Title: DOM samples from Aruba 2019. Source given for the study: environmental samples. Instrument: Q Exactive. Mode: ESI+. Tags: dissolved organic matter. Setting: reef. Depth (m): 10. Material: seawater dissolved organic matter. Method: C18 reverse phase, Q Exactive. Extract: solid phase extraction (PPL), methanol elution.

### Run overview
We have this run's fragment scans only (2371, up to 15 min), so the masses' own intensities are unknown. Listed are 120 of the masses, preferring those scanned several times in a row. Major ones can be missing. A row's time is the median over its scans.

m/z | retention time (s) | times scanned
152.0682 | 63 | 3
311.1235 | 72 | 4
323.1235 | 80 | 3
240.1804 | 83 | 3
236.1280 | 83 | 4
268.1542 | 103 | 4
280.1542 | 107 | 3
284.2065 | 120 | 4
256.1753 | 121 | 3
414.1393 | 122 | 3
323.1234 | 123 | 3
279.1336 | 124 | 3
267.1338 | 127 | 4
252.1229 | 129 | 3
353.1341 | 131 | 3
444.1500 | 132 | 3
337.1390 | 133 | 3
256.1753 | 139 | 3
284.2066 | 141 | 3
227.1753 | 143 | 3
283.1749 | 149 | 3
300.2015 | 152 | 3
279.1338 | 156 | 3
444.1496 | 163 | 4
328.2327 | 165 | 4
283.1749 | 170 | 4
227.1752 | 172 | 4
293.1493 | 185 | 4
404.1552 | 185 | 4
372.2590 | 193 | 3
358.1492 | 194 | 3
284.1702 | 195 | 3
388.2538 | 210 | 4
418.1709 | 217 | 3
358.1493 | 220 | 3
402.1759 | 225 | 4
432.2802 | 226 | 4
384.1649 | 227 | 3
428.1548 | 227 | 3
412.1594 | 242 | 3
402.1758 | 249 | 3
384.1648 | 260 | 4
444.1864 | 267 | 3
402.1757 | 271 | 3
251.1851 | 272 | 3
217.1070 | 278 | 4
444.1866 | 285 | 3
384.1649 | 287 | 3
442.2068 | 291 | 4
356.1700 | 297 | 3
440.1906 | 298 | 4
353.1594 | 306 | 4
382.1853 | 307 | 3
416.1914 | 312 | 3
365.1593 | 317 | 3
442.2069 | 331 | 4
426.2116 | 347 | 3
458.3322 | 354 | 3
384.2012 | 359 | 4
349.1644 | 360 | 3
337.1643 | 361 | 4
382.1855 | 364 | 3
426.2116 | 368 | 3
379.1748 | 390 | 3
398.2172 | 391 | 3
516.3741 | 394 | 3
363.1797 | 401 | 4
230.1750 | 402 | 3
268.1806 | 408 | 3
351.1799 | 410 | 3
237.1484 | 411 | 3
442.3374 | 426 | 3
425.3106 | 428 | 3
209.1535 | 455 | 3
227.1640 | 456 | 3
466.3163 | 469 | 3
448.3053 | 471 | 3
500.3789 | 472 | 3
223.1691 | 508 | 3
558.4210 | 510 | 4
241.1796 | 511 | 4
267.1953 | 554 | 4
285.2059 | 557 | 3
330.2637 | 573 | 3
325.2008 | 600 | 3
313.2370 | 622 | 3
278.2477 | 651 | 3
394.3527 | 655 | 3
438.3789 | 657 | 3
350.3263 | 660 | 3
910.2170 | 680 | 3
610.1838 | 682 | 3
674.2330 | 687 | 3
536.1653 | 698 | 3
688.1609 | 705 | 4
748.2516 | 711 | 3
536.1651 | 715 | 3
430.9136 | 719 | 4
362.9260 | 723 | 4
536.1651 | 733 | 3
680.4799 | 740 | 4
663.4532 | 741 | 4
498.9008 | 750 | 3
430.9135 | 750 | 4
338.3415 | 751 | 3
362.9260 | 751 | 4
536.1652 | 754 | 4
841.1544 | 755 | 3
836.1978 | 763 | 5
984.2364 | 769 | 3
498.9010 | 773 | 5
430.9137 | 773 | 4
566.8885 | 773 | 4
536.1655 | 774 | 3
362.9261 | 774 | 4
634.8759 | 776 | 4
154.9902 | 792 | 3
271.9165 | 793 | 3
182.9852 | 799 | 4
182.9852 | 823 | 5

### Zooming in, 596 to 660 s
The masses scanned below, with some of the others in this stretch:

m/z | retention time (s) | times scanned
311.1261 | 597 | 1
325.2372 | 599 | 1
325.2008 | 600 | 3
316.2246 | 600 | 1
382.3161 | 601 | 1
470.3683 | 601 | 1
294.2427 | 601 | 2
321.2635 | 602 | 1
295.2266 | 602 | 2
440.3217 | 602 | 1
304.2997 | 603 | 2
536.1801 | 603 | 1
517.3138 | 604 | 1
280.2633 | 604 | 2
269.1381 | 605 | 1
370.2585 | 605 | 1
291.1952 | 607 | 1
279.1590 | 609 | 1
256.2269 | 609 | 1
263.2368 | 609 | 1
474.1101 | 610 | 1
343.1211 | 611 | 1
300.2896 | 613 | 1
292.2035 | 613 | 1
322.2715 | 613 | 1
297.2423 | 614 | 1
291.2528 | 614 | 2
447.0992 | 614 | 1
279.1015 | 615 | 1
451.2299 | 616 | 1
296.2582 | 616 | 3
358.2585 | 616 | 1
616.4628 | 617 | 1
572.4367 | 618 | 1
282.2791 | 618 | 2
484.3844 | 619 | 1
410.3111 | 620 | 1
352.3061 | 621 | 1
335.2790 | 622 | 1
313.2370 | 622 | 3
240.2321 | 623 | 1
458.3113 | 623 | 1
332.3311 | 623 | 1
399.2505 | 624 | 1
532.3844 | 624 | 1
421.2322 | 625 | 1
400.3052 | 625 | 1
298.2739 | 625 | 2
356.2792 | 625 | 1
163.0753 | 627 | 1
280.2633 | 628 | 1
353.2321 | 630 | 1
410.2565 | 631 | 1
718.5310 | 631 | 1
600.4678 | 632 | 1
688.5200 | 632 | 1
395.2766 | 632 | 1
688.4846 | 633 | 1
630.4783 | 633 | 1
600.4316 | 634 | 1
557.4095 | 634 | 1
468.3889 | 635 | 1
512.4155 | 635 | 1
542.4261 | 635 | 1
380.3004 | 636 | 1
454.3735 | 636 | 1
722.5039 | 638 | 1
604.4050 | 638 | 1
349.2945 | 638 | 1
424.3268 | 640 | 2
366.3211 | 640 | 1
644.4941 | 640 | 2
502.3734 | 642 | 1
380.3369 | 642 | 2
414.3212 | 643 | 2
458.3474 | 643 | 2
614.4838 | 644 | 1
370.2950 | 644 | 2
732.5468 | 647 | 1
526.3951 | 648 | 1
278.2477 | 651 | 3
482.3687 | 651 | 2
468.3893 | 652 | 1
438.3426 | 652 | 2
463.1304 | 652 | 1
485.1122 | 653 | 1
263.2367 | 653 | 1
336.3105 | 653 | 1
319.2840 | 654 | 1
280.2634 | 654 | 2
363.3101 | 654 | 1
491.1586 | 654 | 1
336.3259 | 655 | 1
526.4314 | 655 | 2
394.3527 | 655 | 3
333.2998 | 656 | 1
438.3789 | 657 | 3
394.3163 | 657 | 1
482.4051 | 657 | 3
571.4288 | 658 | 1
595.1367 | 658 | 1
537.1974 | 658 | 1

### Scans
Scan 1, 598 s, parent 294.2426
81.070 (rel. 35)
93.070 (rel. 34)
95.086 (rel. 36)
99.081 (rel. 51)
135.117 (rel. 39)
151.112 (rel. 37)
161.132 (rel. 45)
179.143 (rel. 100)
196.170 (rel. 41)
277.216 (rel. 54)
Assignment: The ion is C18H32NO2+. (p = 0.99).
Peak assignments: m/z 81.070 C6H9+; m/z 93.070 C7H9+; m/z 95.086 C7H11+; m/z 99.081 C6H11O+; m/z 135.117 C10H15+; m/z 151.112 C10H15O+; m/z 161.132 C12H17+; m/z 179.143 C12H19O+; m/z 196.170 C12H22NO+ (loss of C6H10O); m/z 277.216 C18H29O2+ (loss of NH3)

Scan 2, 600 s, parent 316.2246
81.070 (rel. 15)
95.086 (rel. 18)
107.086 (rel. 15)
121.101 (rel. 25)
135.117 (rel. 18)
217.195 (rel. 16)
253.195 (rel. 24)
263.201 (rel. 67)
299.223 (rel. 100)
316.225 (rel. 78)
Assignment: A weak lead: FA 18:3;O amide, C18H31NO2, [M+Na]+. Another ion of the same compound would help confirm this. (p = 0.68).
Peak assignments: m/z 81.070 C6H9+; m/z 95.086 C7H11+; m/z 107.086 C8H11+; m/z 121.101 C9H13+; m/z 135.117 C10H15+; m/z 217.195 C16H25+ (loss of C2H6NNaO2); m/z 263.201 C17H27O2+ (loss of CH4NNa); m/z 299.223 C18H30NNaO+•; m/z 316.225 C18H31NNaO2+ precursor

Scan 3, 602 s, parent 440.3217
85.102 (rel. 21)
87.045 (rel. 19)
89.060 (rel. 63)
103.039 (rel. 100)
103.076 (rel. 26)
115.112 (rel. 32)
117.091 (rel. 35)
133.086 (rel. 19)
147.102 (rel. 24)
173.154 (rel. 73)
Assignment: Ion C21H46NO8+, likely [M+NH4]+ of C21H42O8; structure open. (p = 0.95).
Possible structures for C21H42O8 [M+NH4]+ (probability): CCCCCCCCCOCCOCCOCCOCCOCCOCC(=O)O 0.43; not listed 0.57
Peak assignments: m/z 85.102 C6H13+; m/z 87.045 C4H7O2+; m/z 89.060 C4H9O2+; m/z 103.039 C4H7O3+; m/z 103.076 C5H11O2+; m/z 115.112 C7H15O+; m/z 117.091 C6H13O2+; m/z 133.086 C6H13O3+; m/z 147.102 C7H15O3+; m/z 173.154 C10H21O2+

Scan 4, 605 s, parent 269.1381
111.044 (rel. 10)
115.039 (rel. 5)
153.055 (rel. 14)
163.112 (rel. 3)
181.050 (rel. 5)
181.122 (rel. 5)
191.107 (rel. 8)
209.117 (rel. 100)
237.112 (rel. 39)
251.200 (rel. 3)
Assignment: The ion is C14H21O5+. (p = 1.00).
Peak assignments: m/z 111.044 C6H7O2+; m/z 115.039 C5H7O3+; m/z 153.055 C8H9O3+; m/z 181.050 C9H9O4+ (loss of C5H12O); m/z 181.122 C11H17O2+ (loss of C3H4O3); m/z 191.107 C12H15O2+ (loss of C2H6O3); m/z 209.117 C12H17O3+ (loss of C2H4O2); m/z 237.112 C13H17O4+ (loss of CH4O)

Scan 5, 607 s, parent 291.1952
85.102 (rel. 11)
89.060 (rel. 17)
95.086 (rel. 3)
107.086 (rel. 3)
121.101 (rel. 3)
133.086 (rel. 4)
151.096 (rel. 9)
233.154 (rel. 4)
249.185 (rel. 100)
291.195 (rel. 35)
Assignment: The ion is C18H27O3+. (p = 1.00).
Peak assignments: m/z 85.102 C6H13+; m/z 233.154 C15H21O2+ (loss of C3H6O); m/z 249.185 C16H25O2+ (loss of C2H2O); m/z 291.195 C18H27O3+ precursor

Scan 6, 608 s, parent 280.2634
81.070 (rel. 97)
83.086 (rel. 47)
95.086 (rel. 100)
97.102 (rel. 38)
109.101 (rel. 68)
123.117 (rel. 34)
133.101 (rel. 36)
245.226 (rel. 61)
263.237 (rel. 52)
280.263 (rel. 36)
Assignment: The ion is C18H34NO+. (p = 0.99).
Peak assignments: m/z 81.070 C6H9+; m/z 83.086 C6H11+; m/z 95.086 C7H11+; m/z 97.102 C7H13+; m/z 109.101 C8H13+; m/z 123.117 C9H15+; m/z 133.101 C10H13+; m/z 245.226 C18H29+ (loss of H2O + NH3); m/z 263.237 C18H31O+ (loss of NH3); m/z 280.263 C18H34NO+ precursor

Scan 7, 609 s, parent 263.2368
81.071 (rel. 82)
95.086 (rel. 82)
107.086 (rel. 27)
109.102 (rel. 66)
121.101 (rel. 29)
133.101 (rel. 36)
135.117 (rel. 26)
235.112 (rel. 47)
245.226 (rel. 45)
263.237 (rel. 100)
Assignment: The ion is C18H31O+. (p = 1.00).
Peak assignments: m/z 81.071 C6H9+; m/z 95.086 C7H11+; m/z 107.086 C8H11+; m/z 109.102 C8H13+; m/z 121.101 C9H13+; m/z 133.101 C10H13+; m/z 135.117 C10H15+; m/z 245.226 C18H29+ (loss of H2O); m/z 263.237 C18H31O+ precursor

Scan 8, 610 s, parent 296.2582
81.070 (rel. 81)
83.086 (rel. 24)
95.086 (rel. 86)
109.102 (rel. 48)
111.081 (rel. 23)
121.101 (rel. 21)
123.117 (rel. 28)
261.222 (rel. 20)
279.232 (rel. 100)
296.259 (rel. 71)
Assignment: The ion is C18H34NO2+. (p = 1.00).
Peak assignments: m/z 81.070 C6H9+; m/z 83.086 C6H11+; m/z 95.086 C7H11+; m/z 109.102 C8H13+; m/z 111.081 C7H11O+; m/z 121.101 C9H13+; m/z 123.117 C9H15+; m/z 261.222 C18H29O+ (loss of H2O + NH3); m/z 279.232 C18H31O2+ (loss of NH3); m/z 296.259 C18H34NO2+ precursor

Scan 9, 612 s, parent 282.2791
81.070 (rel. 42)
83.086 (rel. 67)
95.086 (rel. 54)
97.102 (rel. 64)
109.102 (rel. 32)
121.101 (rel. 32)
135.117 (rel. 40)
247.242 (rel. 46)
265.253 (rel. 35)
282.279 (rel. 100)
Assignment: The ion is C18H36NO+. (p = 1.00). Class: Fatty Acyls.
Peak assignments: m/z 81.070 C6H9+; m/z 83.086 C6H11+; m/z 95.086 C7H11+; m/z 97.102 C7H13+; m/z 109.102 C8H13+; m/z 121.101 C9H13+; m/z 135.117 C10H15+; m/z 247.242 C18H31+ (loss of H2O + NH3); m/z 265.253 C18H33O+ (loss of NH3); m/z 282.279 C18H36NO+ precursor

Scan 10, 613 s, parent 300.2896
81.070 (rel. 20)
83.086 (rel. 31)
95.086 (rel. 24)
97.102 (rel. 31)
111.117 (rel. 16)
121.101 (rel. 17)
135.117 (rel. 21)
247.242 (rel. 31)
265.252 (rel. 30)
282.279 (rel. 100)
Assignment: The ion is C18H38NO2+. (p = 1.00).
Peak assignments: m/z 81.070 C6H9+; m/z 83.086 C6H11+; m/z 95.086 C7H11+; m/z 97.102 C7H13+; m/z 111.117 C8H15+; m/z 121.101 C9H13+; m/z 135.117 C10H15+; m/z 247.242 C18H31+ (loss of 2 H2O + NH3); m/z 265.252 C18H33O+ (loss of H2O + NH3); m/z 282.279 C18H36NO+ (loss of H2O)

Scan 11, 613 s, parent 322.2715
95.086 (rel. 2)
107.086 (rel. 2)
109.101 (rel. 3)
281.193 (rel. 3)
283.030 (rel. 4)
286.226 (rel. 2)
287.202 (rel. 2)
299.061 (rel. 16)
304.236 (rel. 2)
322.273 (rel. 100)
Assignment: The ion is C18H37NNaO2+. Another ion of the same compound would help confirm this.

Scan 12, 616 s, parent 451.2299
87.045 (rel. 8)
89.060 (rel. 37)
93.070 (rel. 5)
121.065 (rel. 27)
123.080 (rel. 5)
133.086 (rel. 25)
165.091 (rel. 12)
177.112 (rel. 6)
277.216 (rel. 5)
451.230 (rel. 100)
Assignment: [M+Na]+ of C22H36O8; best candidate, uncertain: CC1(C)COC(=O)CCCCC(=O)OCC(C)(C)COC(=O)CCCCC(=O)OC1. Another ion of the same compound would help confirm this. (p = 0.60).
Peak assignments: m/z 87.045 C4H7O2+; m/z 89.060 C4H9O2+; m/z 93.070 C7H9+; m/z 121.065 C8H9O+; m/z 123.080 C8H11O+; m/z 133.086 C6H13O3+; m/z 165.091 C10H13O2+; m/z 177.112 C8H17O4+; m/z 277.216 C18H29O2+; m/z 451.230 C22H36NaO8+ precursor

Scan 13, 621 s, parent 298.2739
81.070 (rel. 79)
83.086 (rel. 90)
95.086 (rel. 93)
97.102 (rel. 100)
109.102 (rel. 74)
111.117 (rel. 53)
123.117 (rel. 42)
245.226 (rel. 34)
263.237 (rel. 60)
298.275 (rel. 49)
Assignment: The ion is C18H36NO2+. (p = 1.00). Class: Fatty Acyls.
Peak assignments: m/z 81.070 C6H9+; m/z 83.086 C6H11+; m/z 95.086 C7H11+; m/z 97.102 C7H13+; m/z 109.102 C8H13+; m/z 111.117 C8H15+; m/z 123.117 C9H15+; m/z 245.226 C18H29+ (loss of 2 H2O + NH3); m/z 263.237 C18H31O+ (loss of H2O + NH3); m/z 298.275 C18H36NO2+ precursor

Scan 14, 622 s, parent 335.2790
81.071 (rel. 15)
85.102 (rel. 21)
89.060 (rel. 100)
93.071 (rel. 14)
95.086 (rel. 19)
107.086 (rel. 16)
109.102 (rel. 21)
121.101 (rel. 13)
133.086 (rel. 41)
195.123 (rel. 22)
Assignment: Ion C18H39O5+, likely [M+H]+ of C18H38O5; structure open. (p = 0.94). Class: Organooxygen compounds.
Possible structures for C18H38O5 [M+H]+ (probability): 2-[2-[2-(2-decoxyethoxy)ethoxy]ethoxy]ethanol, CCCCCCCCCCOCCOCCOCCOCCO 0.17; not listed 0.83
Peak assignments: m/z 81.071 C6H9+; m/z 85.102 C6H13+; m/z 93.071 C7H9+; m/z 95.086 C7H11+; m/z 107.086 C8H11+; m/z 109.102 C8H13+; m/z 121.101 C9H13+; m/z 195.123 C8H19O5+

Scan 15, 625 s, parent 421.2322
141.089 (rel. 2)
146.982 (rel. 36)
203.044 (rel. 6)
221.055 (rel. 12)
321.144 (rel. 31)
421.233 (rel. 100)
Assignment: Ion C18H39NaO7P+, likely [M+Na]+ of C18H39O7P; structure open. (p = 1.00).
Possible structures for C18H39O7P [M+Na]+ (probability): Tri(butoxyethyl)phosphate, CCCCOCCOP(=O)(OCCOCCCC)OCCOCCCC 0.17; not listed 0.83
Peak assignments: m/z 141.089 C6H14NaO2+; m/z 146.982 C2H5NaO4P+; m/z 203.044 C6H13NaO4P+; m/z 221.055 C6H15NaO5P+; m/z 321.144 C12H27NaO6P+; m/z 421.233 C18H39NaO7P+ precursor

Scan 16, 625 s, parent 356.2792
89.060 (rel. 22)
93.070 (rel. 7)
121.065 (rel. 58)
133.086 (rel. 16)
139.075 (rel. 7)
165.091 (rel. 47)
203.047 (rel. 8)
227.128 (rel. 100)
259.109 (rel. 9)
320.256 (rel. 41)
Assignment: The ion is C20H38NO4+. (p = 1.00).
Peak assignments: m/z 93.070 C7H9+; m/z 121.065 C8H9O+; m/z 139.075 C8H11O2+; m/z 165.091 C10H13O2+; m/z 227.128 C12H19O4+

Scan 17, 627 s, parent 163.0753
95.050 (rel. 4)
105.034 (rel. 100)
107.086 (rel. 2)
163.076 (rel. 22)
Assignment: The ion is C10H11O2+. (p = 1.00).
Peak assignments: m/z 95.050 C6H7O+ (loss of C4H4O); m/z 105.034 C7H5O+ (loss of C3H6O); m/z 163.076 C10H11O2+ precursor

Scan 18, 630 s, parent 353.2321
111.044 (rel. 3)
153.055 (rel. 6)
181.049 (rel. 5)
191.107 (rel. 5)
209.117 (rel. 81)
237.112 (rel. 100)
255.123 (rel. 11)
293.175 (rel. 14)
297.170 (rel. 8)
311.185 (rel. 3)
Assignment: Ion formula probably C20H33O5+. (p = 0.83).
Peak assignments: m/z 153.055 C8H9O3+; m/z 181.049 C9H9O4+; m/z 191.107 C12H15O2+; m/z 209.117 C12H17O3+; m/z 237.112 C13H17O4+; m/z 255.123 C13H19O5+ (loss of C7H14); m/z 293.175 C17H25O4+ (loss of C3H8O); m/z 297.170 C16H25O5+ (loss of C4H8)

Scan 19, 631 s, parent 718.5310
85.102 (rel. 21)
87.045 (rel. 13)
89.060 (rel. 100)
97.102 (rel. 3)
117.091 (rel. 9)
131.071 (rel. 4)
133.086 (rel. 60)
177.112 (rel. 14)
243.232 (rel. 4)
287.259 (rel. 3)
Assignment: Ion C35H76NO13+, likely [M+NH4]+ of C35H72O13; structure open. (p = 0.97). Class: Organooxygen compounds.
Possible structures for C35H72O13 [M+NH4]+ (probability): CCCCCCCCCCCOCCOCCOCCOCCOCCOCCOCCOCCOCCOCCOCCOCCO 0.48; not listed 0.52
Peak assignments: m/z 85.102 C6H13+; m/z 87.045 C4H7O2+; m/z 89.060 C4H9O2+; m/z 117.091 C6H13O2+; m/z 133.086 C6H13O3+; m/z 177.112 C8H17O4+; m/z 243.232 C15H31O2+

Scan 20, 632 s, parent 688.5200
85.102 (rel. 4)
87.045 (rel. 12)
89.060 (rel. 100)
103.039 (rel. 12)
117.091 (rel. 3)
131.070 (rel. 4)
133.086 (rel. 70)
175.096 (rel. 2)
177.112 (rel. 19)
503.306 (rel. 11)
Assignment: Level 3: related to the [M+NH4]+ ion of Polidocanol, CCCCCCCCCCCCOCCOCCOCCOCCOCCOCCOCCOCCOCCO, with +C4H8O2 (+88.0524 Da). That gives C34H70O12 ([M+NH4]+). The link is tentative.
Peak assignments: m/z 85.102 C6H13+; m/z 87.045 C4H7O2+; m/z 89.060 C4H9O2+; m/z 117.091 C6H13O2+; m/z 131.070 C6H11O3+; m/z 133.086 C6H13O3+; m/z 175.096 C8H15O4+; m/z 177.112 C8H17O4+; m/z 503.306 C22H47O12+

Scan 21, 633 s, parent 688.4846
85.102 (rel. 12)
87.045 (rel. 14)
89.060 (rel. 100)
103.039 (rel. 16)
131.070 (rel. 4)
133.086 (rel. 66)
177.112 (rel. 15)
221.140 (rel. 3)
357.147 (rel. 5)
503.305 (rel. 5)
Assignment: Ion C33H70NO13+, likely [M+NH4]+ of C33H66O13; structure open. (p = 0.95).
Possible structures for C33H66O13 [M+NH4]+ (probability): CCCCCCCCCCOCCOCCOCCOCCOCCOCCOCCOCCOCCOCCOCC(=O)OC 0.08; CCCCCCCOCCOCCOCCOCCOCCOCCOCCOCCOCCOCCOCC(=O)OC(C)(C)C 0.05; not listed 0.87
Peak assignments: m/z 85.102 C6H13+; m/z 87.045 C4H7O2+; m/z 89.060 C4H9O2+; m/z 103.039 C4H7O3+; m/z 131.070 C6H11O3+; m/z 133.086 C6H13O3+; m/z 177.112 C8H17O4+

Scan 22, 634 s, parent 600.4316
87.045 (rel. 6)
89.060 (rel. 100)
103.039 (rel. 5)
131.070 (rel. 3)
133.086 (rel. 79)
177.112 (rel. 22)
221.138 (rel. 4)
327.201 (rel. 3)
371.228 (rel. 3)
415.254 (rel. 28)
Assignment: Ion C29H62NO11+, likely [M+NH4]+ of C29H58O11; structure open. (p = 0.97).
Possible structures for C29H58O11 [M+NH4]+ (probability): CCCCCCCCCCCOCCOCCOCCOCCOCCOCCOCCOCCOCC(=O)O (in silico) 0.15; CCCCCCCCCCC(=O)OCCOCCOCCOCCOCCOCCOCCOCCOCCO (in silico) 0.04; not listed 0.81
Peak assignments: m/z 87.045 C4H7O2+; m/z 89.060 C4H9O2+; m/z 103.039 C4H7O3+; m/z 133.086 C6H13O3+; m/z 177.112 C8H17O4+; m/z 221.138 C10H21O5+; m/z 415.254 C18H39O10+

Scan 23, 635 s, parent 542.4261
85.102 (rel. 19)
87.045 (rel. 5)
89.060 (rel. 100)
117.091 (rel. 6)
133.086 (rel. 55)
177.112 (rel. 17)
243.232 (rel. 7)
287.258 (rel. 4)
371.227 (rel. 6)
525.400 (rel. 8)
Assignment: Level 3: related to the [M+NH4]+ ion of Polidocanol, CCCCCCCCCCCCOCCOCCOCCOCCOCCOCCOCCOCCOCCO, with -C3H6O (-58.0419 Da). That gives C27H56O9 ([M+NH4]+). The scaffold is a hypothesis.
Peak assignments: m/z 85.102 C6H13+; m/z 87.045 C4H7O2+; m/z 89.060 C4H9O2+; m/z 117.091 C6H13O2+; m/z 133.086 C6H13O3+; m/z 177.112 C8H17O4+; m/z 243.232 C15H31O2+; m/z 371.227 C16H35O9+; m/z 525.400 C27H57O9+ (loss of NH3)

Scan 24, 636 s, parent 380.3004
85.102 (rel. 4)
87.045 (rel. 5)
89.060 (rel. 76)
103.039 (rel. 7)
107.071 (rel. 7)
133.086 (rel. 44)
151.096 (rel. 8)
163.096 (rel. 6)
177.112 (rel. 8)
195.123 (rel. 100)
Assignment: Ion C19H42NO6+, likely [M+NH4]+ of C19H38O6; structure open. (p = 0.96).
Possible structures for C19H38O6 [M+NH4]+ (probability): 2-[2-[2-(2-undecoxyethoxy)ethoxy]ethoxy]acetic acid, CCCCCCCCCCCOCCOCCOCCOCC(=O)O 0.11; not listed 0.89
Peak assignments: m/z 85.102 C6H13+; m/z 87.045 C4H7O2+; m/z 89.060 C4H9O2+; m/z 103.039 C4H7O3+; m/z 107.071 C4H11O3+; m/z 133.086 C6H13O3+; m/z 151.096 C6H15O4+; m/z 163.096 C7H15O4+; m/z 177.112 C8H17O4+; m/z 195.123 C8H19O5+

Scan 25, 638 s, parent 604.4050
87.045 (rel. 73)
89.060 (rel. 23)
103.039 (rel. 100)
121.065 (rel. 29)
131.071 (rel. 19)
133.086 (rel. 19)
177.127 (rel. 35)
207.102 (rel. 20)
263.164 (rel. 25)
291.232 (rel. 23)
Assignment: Tentatively CCCCCCCCCc1ccc(OCCOCCOCCOCCOCCOCCOCCOCC(=O)O)cc1 or a related isomer (C31H54O10, [M+NH4]+). (p = 0.52).
Possible structures for C31H54O10 [M+NH4]+ (probability): CCCCCCCCCc1ccc(OCCOCCOCCOCCOCCOCCOCCOCC(=O)O)cc1 0.39; CCC(C)CCC(CC)c1ccc(OCCOCCOCCOCCOCCOCCOCCOCC(=O)O)cc1 0.05; CCCCCCC(C)(C)c1ccc(OCCOCCOCCOCCOCCOCCOCCOCC(=O)O)cc1 (in silico) 0.03; not listed 0.53
Peak assignments: m/z 87.045 C4H7O2+; m/z 89.060 C4H9O2+; m/z 103.039 C4H7O3+; m/z 121.065 C8H9O+; m/z 131.071 C6H11O3+; m/z 133.086 C6H13O3+; m/z 177.127 C12H17O+; m/z 207.102 C12H15O3+; m/z 263.164 C16H23O3+; m/z 291.232 C19H31O2+

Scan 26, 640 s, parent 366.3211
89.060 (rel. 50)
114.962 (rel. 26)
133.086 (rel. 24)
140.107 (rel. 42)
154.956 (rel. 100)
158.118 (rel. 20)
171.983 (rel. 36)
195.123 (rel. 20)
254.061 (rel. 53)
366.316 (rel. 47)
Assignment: Ion formula probably C19H44NO5+. Much of the strong signal is not assigned to this ion.

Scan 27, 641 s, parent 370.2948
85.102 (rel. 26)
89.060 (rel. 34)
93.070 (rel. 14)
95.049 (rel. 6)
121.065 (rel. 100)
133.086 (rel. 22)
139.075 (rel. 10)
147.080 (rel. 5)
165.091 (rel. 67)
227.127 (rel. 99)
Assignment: Ion C21H40NO4+, likely [M+NH4]+ of C21H36O4; structure open. (p = 0.99). Class: Phenol ethers.
Possible structures for C21H36O4 [M+NH4]+ (probability): CCCCCCC(C)(C)c1ccc(OCCOCCOCCO)cc1 0.29; not listed 0.71
Peak assignments: m/z 85.102 C6H13+; m/z 93.070 C7H9+; m/z 95.049 C6H7O+; m/z 121.065 C8H9O+; m/z 139.075 C8H11O2+; m/z 147.080 C10H11O+; m/z 165.091 C10H13O2+; m/z 227.127 C12H19O4+

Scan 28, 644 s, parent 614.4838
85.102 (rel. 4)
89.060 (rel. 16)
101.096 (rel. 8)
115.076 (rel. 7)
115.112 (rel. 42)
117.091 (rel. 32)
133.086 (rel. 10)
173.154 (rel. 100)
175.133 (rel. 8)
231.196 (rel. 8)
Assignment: Ion C31H68NO10+, likely [M+NH4]+ of C31H64O10; structure open. (p = 0.97). Class: Organooxygen compounds.
Possible structures for C31H64O10 [M+NH4]+ (probability): CCCCOCC(C)OCC(C)OCC(C)OCC(C)OCC(C)OCC(C)OCC(C)OCC(C)OCC(C)O 0.43; CCCCOC(C)COC(C)COC(C)COC(C)COC(C)COC(C)COC(C)COC(C)COC(C)CO 0.14; not listed 0.43
Peak assignments: m/z 89.060 C4H9O2+; m/z 101.096 C6H13O+; m/z 115.076 C6H11O2+; m/z 115.112 C7H15O+; m/z 117.091 C6H13O2+; m/z 133.086 C6H13O3+; m/z 173.154 C10H21O2+; m/z 175.133 C9H19O3+; m/z 231.196 C13H27O3+

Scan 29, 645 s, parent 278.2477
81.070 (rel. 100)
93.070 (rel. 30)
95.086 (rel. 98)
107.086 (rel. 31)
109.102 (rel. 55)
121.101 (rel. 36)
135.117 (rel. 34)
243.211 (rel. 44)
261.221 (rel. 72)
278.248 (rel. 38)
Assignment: The ion is C18H32NO+. (p = 0.96).
Peak assignments: m/z 81.070 C6H9+; m/z 93.070 C7H9+; m/z 95.086 C7H11+; m/z 107.086 C8H11+; m/z 109.102 C8H13+; m/z 121.101 C9H13+; m/z 135.117 C10H15+; m/z 243.211 C18H27+ (loss of H2O + NH3); m/z 261.221 C18H29O+ (loss of NH3); m/z 278.248 C18H32NO+ precursor

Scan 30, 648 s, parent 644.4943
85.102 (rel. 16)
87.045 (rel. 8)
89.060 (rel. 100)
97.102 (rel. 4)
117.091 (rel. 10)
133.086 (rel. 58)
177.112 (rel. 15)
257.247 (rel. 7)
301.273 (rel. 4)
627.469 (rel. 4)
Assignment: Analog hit: Polidocanol | CCCCCCCCCCCCOCCOCCOCCOCCOCCOCCOCCOCCOCCO | [M+NH4]+ | delta +44.0262 | +C2H4O. Formula C32H66O11, [M+NH4]+. Treat the relationship as a lead only.
Peak assignments: m/z 85.102 C6H13+; m/z 87.045 C4H7O2+; m/z 89.060 C4H9O2+; m/z 97.102 C7H13+; m/z 117.091 C6H13O2+; m/z 133.086 C6H13O3+; m/z 177.112 C8H17O4+; m/z 257.247 C16H33O2+; m/z 301.273 C18H37O3+; m/z 627.469 C32H67O11+ (loss of NH3)

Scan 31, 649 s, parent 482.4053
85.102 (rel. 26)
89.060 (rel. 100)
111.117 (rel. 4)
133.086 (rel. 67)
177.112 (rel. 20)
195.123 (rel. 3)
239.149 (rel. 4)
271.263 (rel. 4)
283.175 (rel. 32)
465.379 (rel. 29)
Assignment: Ion C25H56NO7+, likely [M+NH4]+ of C25H52O7; structure open. (p = 0.99). Class: Organooxygen compounds.
Peak assignments: m/z 85.102 C6H13+; m/z 239.149 C10H23O6+; m/z 283.175 C12H27O7+; m/z 465.379 C25H53O7+ (loss of NH3)

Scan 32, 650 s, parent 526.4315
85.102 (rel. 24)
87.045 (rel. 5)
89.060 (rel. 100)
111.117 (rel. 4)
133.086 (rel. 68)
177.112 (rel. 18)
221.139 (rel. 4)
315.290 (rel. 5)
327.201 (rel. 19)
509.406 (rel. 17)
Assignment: Ion C27H60NO8+, likely [M+NH4]+ of C27H56O8; structure open. (p = 0.97). Class: Organooxygen compounds.
Possible structures for C27H56O8 [M+NH4]+ (probability): CCCCCCCCCCCCCOCCOCCOCCOCCOCCOCCOCCO 0.19; CCCCCCCCCCCC(C)OCCOCCOCCOCCOCCOCCOCCO (in silico) 0.10; not listed 0.71
Peak assignments: m/z 85.102 C6H13+; m/z 87.045 C4H7O2+; m/z 327.201 C14H31O8+; m/z 509.406 C27H57O8+ (loss of NH3)

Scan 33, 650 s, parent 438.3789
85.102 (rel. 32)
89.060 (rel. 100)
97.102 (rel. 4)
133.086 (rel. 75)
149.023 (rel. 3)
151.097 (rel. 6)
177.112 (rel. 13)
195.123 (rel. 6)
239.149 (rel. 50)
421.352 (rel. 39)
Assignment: Ion C23H52NO6+, likely [M+NH4]+ of C23H48O6; structure open. (p = 0.99). Class: Organooxygen compounds.
Peak assignments: m/z 85.102 C6H13+; m/z 151.097 C6H15O4+; m/z 195.123 C8H19O5+; m/z 239.149 C10H23O6+; m/z 421.352 C23H49O6+ (loss of NH3)

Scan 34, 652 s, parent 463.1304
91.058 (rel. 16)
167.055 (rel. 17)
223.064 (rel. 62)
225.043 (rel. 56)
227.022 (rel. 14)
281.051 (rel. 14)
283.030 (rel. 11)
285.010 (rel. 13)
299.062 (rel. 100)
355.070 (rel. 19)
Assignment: [M+H-2H2O]+ of C23H25F3N2O5S; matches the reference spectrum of CC1CN(c2ccc(OC(F)(F)F)cc2)CC(C)N1S(=O)(=O)c1cccc2c1CC(C(=O)O)C2.
Peak assignments: m/z 91.058 C4H11S+; m/z 281.051 C16H11NO2S+•; m/z 283.030 C15H9NO3S+•; m/z 299.062 C16H13NO3S+•; m/z 355.070 C19H10F3N2O2+

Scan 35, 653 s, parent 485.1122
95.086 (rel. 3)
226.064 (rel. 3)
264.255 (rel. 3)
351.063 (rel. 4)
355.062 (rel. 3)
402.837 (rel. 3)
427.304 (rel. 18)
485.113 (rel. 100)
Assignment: The ion is C23H21F3N2NaO3S+. Another ion of the same compound would help confirm this.

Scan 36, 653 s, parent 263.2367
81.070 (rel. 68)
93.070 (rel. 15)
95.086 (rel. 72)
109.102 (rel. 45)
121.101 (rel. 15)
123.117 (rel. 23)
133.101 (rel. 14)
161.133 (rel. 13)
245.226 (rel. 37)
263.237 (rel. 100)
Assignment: The ion is C18H31O+. (p = 1.00). Class: Fatty Acyls.
Peak assignments: m/z 81.070 C6H9+; m/z 93.070 C7H9+; m/z 95.086 C7H11+; m/z 109.102 C8H13+; m/z 121.101 C9H13+; m/z 123.117 C9H15+; m/z 133.101 C10H13+; m/z 161.133 C12H17+; m/z 245.226 C18H29+ (loss of H2O); m/z 263.237 C18H31O+ precursor

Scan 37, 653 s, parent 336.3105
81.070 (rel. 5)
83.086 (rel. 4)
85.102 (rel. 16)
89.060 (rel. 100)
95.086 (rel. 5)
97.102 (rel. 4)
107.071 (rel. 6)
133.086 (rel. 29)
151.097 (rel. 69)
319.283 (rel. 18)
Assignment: Likely Triethylene Glycol Monododecyl Ether, CCCCCCCCCCCCOCCOCCOCCO or a close isomer (C18H38O4, [M+NH4]+). (p = 0.72). Class: Organooxygen compounds.
Peak assignments: m/z 81.070 C6H9+; m/z 85.102 C6H13+; m/z 95.086 C7H11+; m/z 97.102 C7H13+; m/z 107.071 C4H11O3+; m/z 151.097 C6H15O4+

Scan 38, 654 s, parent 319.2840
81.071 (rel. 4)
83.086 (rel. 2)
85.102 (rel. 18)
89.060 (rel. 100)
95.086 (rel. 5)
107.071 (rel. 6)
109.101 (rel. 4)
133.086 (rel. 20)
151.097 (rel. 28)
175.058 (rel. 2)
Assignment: Appears at about the same time as scan 37, and together they fit one molecule, C18H38O4, as [M+NH4]+ there and [M+H]+ here. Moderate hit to Triethylene Glycol Monododecyl Ether, CCCCCCCCCCCCOCCOCCOCCO; C18H38O4 as [M+H]+. The formula is firmer than the structure. Chain, branch and double-bond positions are not determined.
Peak assignments: m/z 85.102 C6H13+; m/z 107.071 C4H11O3+; m/z 151.097 C6H15O4+

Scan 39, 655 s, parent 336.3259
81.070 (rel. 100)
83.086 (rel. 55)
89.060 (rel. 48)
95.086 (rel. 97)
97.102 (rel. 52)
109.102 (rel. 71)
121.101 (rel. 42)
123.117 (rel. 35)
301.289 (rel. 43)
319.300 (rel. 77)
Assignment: Ion C22H42NO+, likely [M+H]+ of C22H41NO; structure open. (p = 0.94).
Peak assignments: m/z 81.070 C6H9+; m/z 83.086 C6H11+; m/z 95.086 C7H11+; m/z 97.102 C7H13+; m/z 109.102 C8H13+; m/z 121.101 C9H13+; m/z 123.117 C9H15+; m/z 301.289 C22H37+ (loss of H2O + NH3); m/z 319.300 C22H39O+ (loss of NH3)

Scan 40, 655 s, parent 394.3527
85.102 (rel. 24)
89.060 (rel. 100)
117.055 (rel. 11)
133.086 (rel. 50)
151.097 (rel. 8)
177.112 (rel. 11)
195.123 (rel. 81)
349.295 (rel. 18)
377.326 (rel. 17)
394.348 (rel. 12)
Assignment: Ion C21H48NO5+, likely [M+NH4]+ of C21H44O5; structure open. (p = 0.94). Class: Organooxygen compounds.
Possible structures for C21H44O5 [M+NH4]+ (probability): 2-[2-[2-(2-tridecoxyethoxy)ethoxy]ethoxy]ethanol, CCCCCCCCCCCCCOCCOCCOCCOCCO 0.13; 2-[2-[2-(2-tridecan-7-yloxyethoxy)ethoxy]ethoxy]ethanol, CCCCCCC(CCCCCC)OCCOCCOCCOCCO 0.06; CCCCCCCCCCCC(C)OCCOCCOCCOCCO (in silico) 0.04; not listed 0.77
Peak assignments: m/z 85.102 C6H13+; m/z 117.055 C5H9O3+; m/z 151.097 C6H15O4+; m/z 195.123 C8H19O5+; m/z 349.295 C19H41O5+ (loss of C2H7N); m/z 377.326 C21H45O5+ (loss of NH3)

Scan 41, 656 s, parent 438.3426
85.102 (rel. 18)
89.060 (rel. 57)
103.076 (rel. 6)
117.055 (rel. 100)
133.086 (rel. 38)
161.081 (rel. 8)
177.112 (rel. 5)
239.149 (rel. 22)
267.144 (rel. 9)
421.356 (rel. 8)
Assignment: Ion C22H48NO7+, likely [M+NH4]+ of C22H44O7; structure open. (p = 0.98).
Possible structures for C22H44O7 [M+NH4]+ (probability): CCCCCCCCCCCOCCOCCOCCOCCOCC(=O)OC (in silico) 0.17; not listed 0.83
Peak assignments: m/z 85.102 C6H13+; m/z 89.060 C4H9O2+; m/z 103.076 C5H11O2+; m/z 117.055 C5H9O3+; m/z 133.086 C6H13O3+; m/z 161.081 C7H13O4+; m/z 177.112 C8H17O4+; m/z 239.149 C10H23O6+; m/z 267.144 C11H23O7+

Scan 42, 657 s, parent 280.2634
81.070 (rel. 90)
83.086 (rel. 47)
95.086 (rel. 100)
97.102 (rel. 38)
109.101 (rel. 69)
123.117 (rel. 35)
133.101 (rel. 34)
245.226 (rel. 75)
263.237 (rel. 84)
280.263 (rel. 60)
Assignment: The ion is C18H34NO+. (p = 0.99).
Peak assignments: m/z 81.070 C6H9+; m/z 83.086 C6H11+; m/z 95.086 C7H11+; m/z 97.102 C7H13+; m/z 109.101 C8H13+; m/z 123.117 C9H15+; m/z 133.101 C10H13+; m/z 245.226 C18H29+ (loss of H2O + NH3); m/z 263.237 C18H31O+ (loss of NH3); m/z 280.263 C18H34NO+ precursor

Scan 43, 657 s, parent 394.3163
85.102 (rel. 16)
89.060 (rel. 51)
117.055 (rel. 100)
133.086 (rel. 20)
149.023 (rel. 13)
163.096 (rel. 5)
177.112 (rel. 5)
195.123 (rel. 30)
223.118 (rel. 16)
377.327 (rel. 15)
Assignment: Ion C20H44NO6+, likely [M+NH4]+ of C20H40O6; structure open. (p = 0.99). Class: Carboxylic acids and derivatives.
Possible structures for C20H40O6 [M+NH4]+ (probability): CCCCCCCCCCCOCCOCCOCCOCC(=O)OC (in silico) 0.12; not listed 0.88
Peak assignments: m/z 85.102 C6H13+; m/z 89.060 C4H9O2+; m/z 117.055 C5H9O3+; m/z 133.086 C6H13O3+; m/z 163.096 C7H15O4+; m/z 177.112 C8H17O4+; m/z 195.123 C8H19O5+; m/z 223.118 C9H19O6+

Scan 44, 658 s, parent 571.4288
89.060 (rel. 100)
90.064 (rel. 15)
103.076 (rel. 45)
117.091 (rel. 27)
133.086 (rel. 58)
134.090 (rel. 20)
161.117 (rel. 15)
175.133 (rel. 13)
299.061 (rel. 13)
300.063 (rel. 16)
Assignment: Low-mass fragments fit 161.117 C8H17O3+, 133.086 C6H13O3+, 117.091 C6H13O2+, 103.076 C5H11O2+, 89.060 C4H9O2+.

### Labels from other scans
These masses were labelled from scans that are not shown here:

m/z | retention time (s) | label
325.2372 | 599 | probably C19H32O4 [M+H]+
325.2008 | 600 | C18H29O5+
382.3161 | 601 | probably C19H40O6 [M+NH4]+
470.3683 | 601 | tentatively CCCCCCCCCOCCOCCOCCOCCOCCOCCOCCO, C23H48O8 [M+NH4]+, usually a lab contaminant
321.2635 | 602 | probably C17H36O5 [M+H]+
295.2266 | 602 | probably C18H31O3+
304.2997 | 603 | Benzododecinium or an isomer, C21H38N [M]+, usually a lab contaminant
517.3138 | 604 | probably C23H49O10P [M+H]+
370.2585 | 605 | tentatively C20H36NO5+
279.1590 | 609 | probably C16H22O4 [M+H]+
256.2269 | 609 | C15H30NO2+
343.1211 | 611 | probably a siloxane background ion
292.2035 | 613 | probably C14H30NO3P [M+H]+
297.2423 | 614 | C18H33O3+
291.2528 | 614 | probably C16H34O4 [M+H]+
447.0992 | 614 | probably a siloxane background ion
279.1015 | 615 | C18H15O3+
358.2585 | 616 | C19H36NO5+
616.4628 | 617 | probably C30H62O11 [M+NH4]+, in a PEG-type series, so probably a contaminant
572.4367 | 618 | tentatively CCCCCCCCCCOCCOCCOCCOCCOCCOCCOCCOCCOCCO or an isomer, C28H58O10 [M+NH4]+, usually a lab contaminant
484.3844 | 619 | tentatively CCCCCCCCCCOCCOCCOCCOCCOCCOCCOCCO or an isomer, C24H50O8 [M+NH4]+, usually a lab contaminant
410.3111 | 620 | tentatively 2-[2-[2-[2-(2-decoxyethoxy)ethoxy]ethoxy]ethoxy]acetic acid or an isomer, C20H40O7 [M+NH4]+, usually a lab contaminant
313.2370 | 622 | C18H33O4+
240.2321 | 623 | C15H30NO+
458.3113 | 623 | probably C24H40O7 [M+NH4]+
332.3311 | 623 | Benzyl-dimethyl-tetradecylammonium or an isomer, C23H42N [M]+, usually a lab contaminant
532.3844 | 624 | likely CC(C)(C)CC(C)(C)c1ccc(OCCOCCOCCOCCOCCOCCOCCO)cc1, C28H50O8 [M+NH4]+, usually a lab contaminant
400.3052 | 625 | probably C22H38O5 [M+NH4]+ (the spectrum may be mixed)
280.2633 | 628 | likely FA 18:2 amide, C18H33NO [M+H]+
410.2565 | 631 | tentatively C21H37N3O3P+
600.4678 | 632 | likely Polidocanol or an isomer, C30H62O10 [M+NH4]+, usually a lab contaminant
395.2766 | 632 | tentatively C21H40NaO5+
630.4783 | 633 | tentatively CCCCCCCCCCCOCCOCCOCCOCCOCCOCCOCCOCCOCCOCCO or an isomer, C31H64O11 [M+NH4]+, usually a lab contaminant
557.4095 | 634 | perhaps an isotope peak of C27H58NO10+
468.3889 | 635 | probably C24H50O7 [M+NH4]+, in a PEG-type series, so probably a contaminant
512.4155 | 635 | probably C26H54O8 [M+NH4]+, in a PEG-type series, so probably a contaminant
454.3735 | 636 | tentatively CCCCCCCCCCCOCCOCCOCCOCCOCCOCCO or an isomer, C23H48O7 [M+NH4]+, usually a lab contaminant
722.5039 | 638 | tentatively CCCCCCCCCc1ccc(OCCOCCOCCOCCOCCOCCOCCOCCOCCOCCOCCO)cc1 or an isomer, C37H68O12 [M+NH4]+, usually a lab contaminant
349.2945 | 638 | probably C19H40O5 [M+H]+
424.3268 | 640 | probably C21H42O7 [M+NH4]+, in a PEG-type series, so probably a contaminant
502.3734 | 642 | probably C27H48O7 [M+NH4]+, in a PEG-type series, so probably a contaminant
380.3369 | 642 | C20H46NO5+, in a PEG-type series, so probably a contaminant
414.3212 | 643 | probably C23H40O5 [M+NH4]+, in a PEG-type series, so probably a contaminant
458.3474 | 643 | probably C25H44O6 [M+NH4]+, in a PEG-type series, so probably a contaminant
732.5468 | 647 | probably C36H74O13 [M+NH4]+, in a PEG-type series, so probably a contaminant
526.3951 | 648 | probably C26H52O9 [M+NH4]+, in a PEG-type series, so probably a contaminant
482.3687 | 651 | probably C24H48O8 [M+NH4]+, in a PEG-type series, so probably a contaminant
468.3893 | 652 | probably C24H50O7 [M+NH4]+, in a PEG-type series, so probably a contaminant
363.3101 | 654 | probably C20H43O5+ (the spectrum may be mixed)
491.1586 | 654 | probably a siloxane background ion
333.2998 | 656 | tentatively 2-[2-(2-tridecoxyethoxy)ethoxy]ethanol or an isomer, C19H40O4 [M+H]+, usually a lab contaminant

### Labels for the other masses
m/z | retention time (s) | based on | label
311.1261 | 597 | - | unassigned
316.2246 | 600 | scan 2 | tentatively FA 18:3;O amide, C18H31NO2 [M+Na]+
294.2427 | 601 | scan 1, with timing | probably [M+H]+ of the molecule that gives 316.2246 (tentatively FA 18:3;O amide)
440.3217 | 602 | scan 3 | probably C21H42O8 [M+NH4]+
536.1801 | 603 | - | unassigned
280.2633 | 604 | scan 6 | C18H34NO+
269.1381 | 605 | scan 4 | C14H21O5+
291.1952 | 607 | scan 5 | C18H27O3+
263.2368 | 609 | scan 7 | C18H31O+
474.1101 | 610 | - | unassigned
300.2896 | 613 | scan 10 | C18H38NO2+
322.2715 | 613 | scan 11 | probably C18H37NNaO2+
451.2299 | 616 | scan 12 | tentatively CC1(C)COC(=O)CCCCC(=O)OCC(C)(C)COC(=O)CCCCC(=O)OC1, C22H36O8 [M+Na]+, usually a lab contaminant
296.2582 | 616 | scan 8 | C18H34NO2+
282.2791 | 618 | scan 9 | C18H36NO+
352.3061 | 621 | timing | probably [M+NH4]+ of the molecule that gives 335.2790 (C18H38O5)
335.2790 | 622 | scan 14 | probably C18H38O5 [M+H]+
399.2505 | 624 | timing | probably [M+H]+ of the molecule that gives 421.2322 (C18H39O7P)
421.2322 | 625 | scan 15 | probably C18H39O7P [M+Na]+
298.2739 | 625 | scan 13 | C18H36NO2+
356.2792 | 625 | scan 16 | C20H38NO4+
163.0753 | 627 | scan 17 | C10H11O2+
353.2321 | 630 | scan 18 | tentatively C20H33O5+
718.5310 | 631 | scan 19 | probably C35H72O13 [M+NH4]+, in a PEG-type series, so probably a contaminant
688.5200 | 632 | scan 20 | probably C34H70O12 [M+NH4]+, in a PEG-type series, so probably a contaminant
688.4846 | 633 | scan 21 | probably C33H66O13 [M+NH4]+
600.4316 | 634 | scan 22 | probably C29H58O11 [M+NH4]+, in a PEG-type series, so probably a contaminant
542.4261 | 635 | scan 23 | probably C27H56O9 [M+NH4]+, in a PEG-type series, so probably a contaminant
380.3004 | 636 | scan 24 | probably C19H38O6 [M+NH4]+, in a PEG-type series, so probably a contaminant
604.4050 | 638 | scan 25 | tentatively CCCCCCCCCc1ccc(OCCOCCOCCOCCOCCOCCOCCOCC(=O)O)cc1 or an isomer, C31H54O10 [M+NH4]+, usually a lab contaminant
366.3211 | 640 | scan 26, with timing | probably [M+NH4]+ of the molecule that gives 349.2945 (C19H40O5)
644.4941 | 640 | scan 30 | probably C32H66O11 [M+NH4]+, in a PEG-type series, so probably a contaminant
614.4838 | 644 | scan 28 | probably C31H64O10 [M+NH4]+, in a PEG-type series, so probably a contaminant
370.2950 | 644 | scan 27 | probably C21H36O4 [M+NH4]+, in a PEG-type series, so probably a contaminant
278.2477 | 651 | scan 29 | C18H32NO+
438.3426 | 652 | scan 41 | probably C22H44O7 [M+NH4]+, in a PEG-type series, so probably a contaminant
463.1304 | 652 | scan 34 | putatively CC1CN(c2ccc(OC(F)(F)F)cc2)CC(C)N1S(=O)(=O)c1cccc2c1CC(C(=O)O)C2, C23H25F3N2O5S [M+H-2H2O]+
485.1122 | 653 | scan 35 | probably C23H21F3N2NaO3S+
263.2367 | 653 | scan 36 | C18H31O+
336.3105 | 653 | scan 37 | likely Triethylene Glycol Monododecyl Ether or an isomer, C18H38O4 [M+NH4]+, usually a lab contaminant
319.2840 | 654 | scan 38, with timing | probably [M+H]+ of the molecule that gives 336.3105 (likely Triethylene Glycol Monododecyl Ether or an isomer), usually a lab contaminant
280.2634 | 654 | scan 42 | C18H34NO+
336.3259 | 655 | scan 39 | probably C22H41NO [M+H]+
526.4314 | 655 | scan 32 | probably C27H56O8 [M+NH4]+, in a PEG-type series, so probably a contaminant
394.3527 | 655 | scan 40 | probably C21H44O5 [M+NH4]+, in a PEG-type series, so probably a contaminant
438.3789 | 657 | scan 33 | probably C23H48O6 [M+NH4]+, in a PEG-type series, so probably a contaminant
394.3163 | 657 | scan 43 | probably C20H40O6 [M+NH4]+, in a PEG-type series, so probably a contaminant
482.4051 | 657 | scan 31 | probably C25H52O7 [M+NH4]+, in a PEG-type series, so probably a contaminant
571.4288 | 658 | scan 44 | unassigned
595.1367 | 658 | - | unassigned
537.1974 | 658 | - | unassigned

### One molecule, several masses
- At 600 s, 2 masses probably come from one molecule, tentatively FA 18:3;O amide (C18H31NO2): 316.2246 [M+Na]+ and 294.2427 [M+H]+.
- At 622 s, 2 masses probably come from one molecule, C18H38O5: 335.2790 [M+H]+ and 352.3061 [M+NH4]+.
- At 625 s, 2 masses probably come from one molecule, C18H39O7P: 421.2322 [M+Na]+ and 399.2505 [M+H]+.
- At 638 s, 2 masses probably come from one molecule, C19H40O5: 349.2945 [M+H]+ and 366.3211 [M+NH4]+.
- At 653 s, 2 masses probably come from one molecule, likely Triethylene Glycol Monododecyl Ether or an isomer (C18H38O4), usually a lab contaminant: 336.3105 [M+NH4]+ and 319.2840 [M+H]+.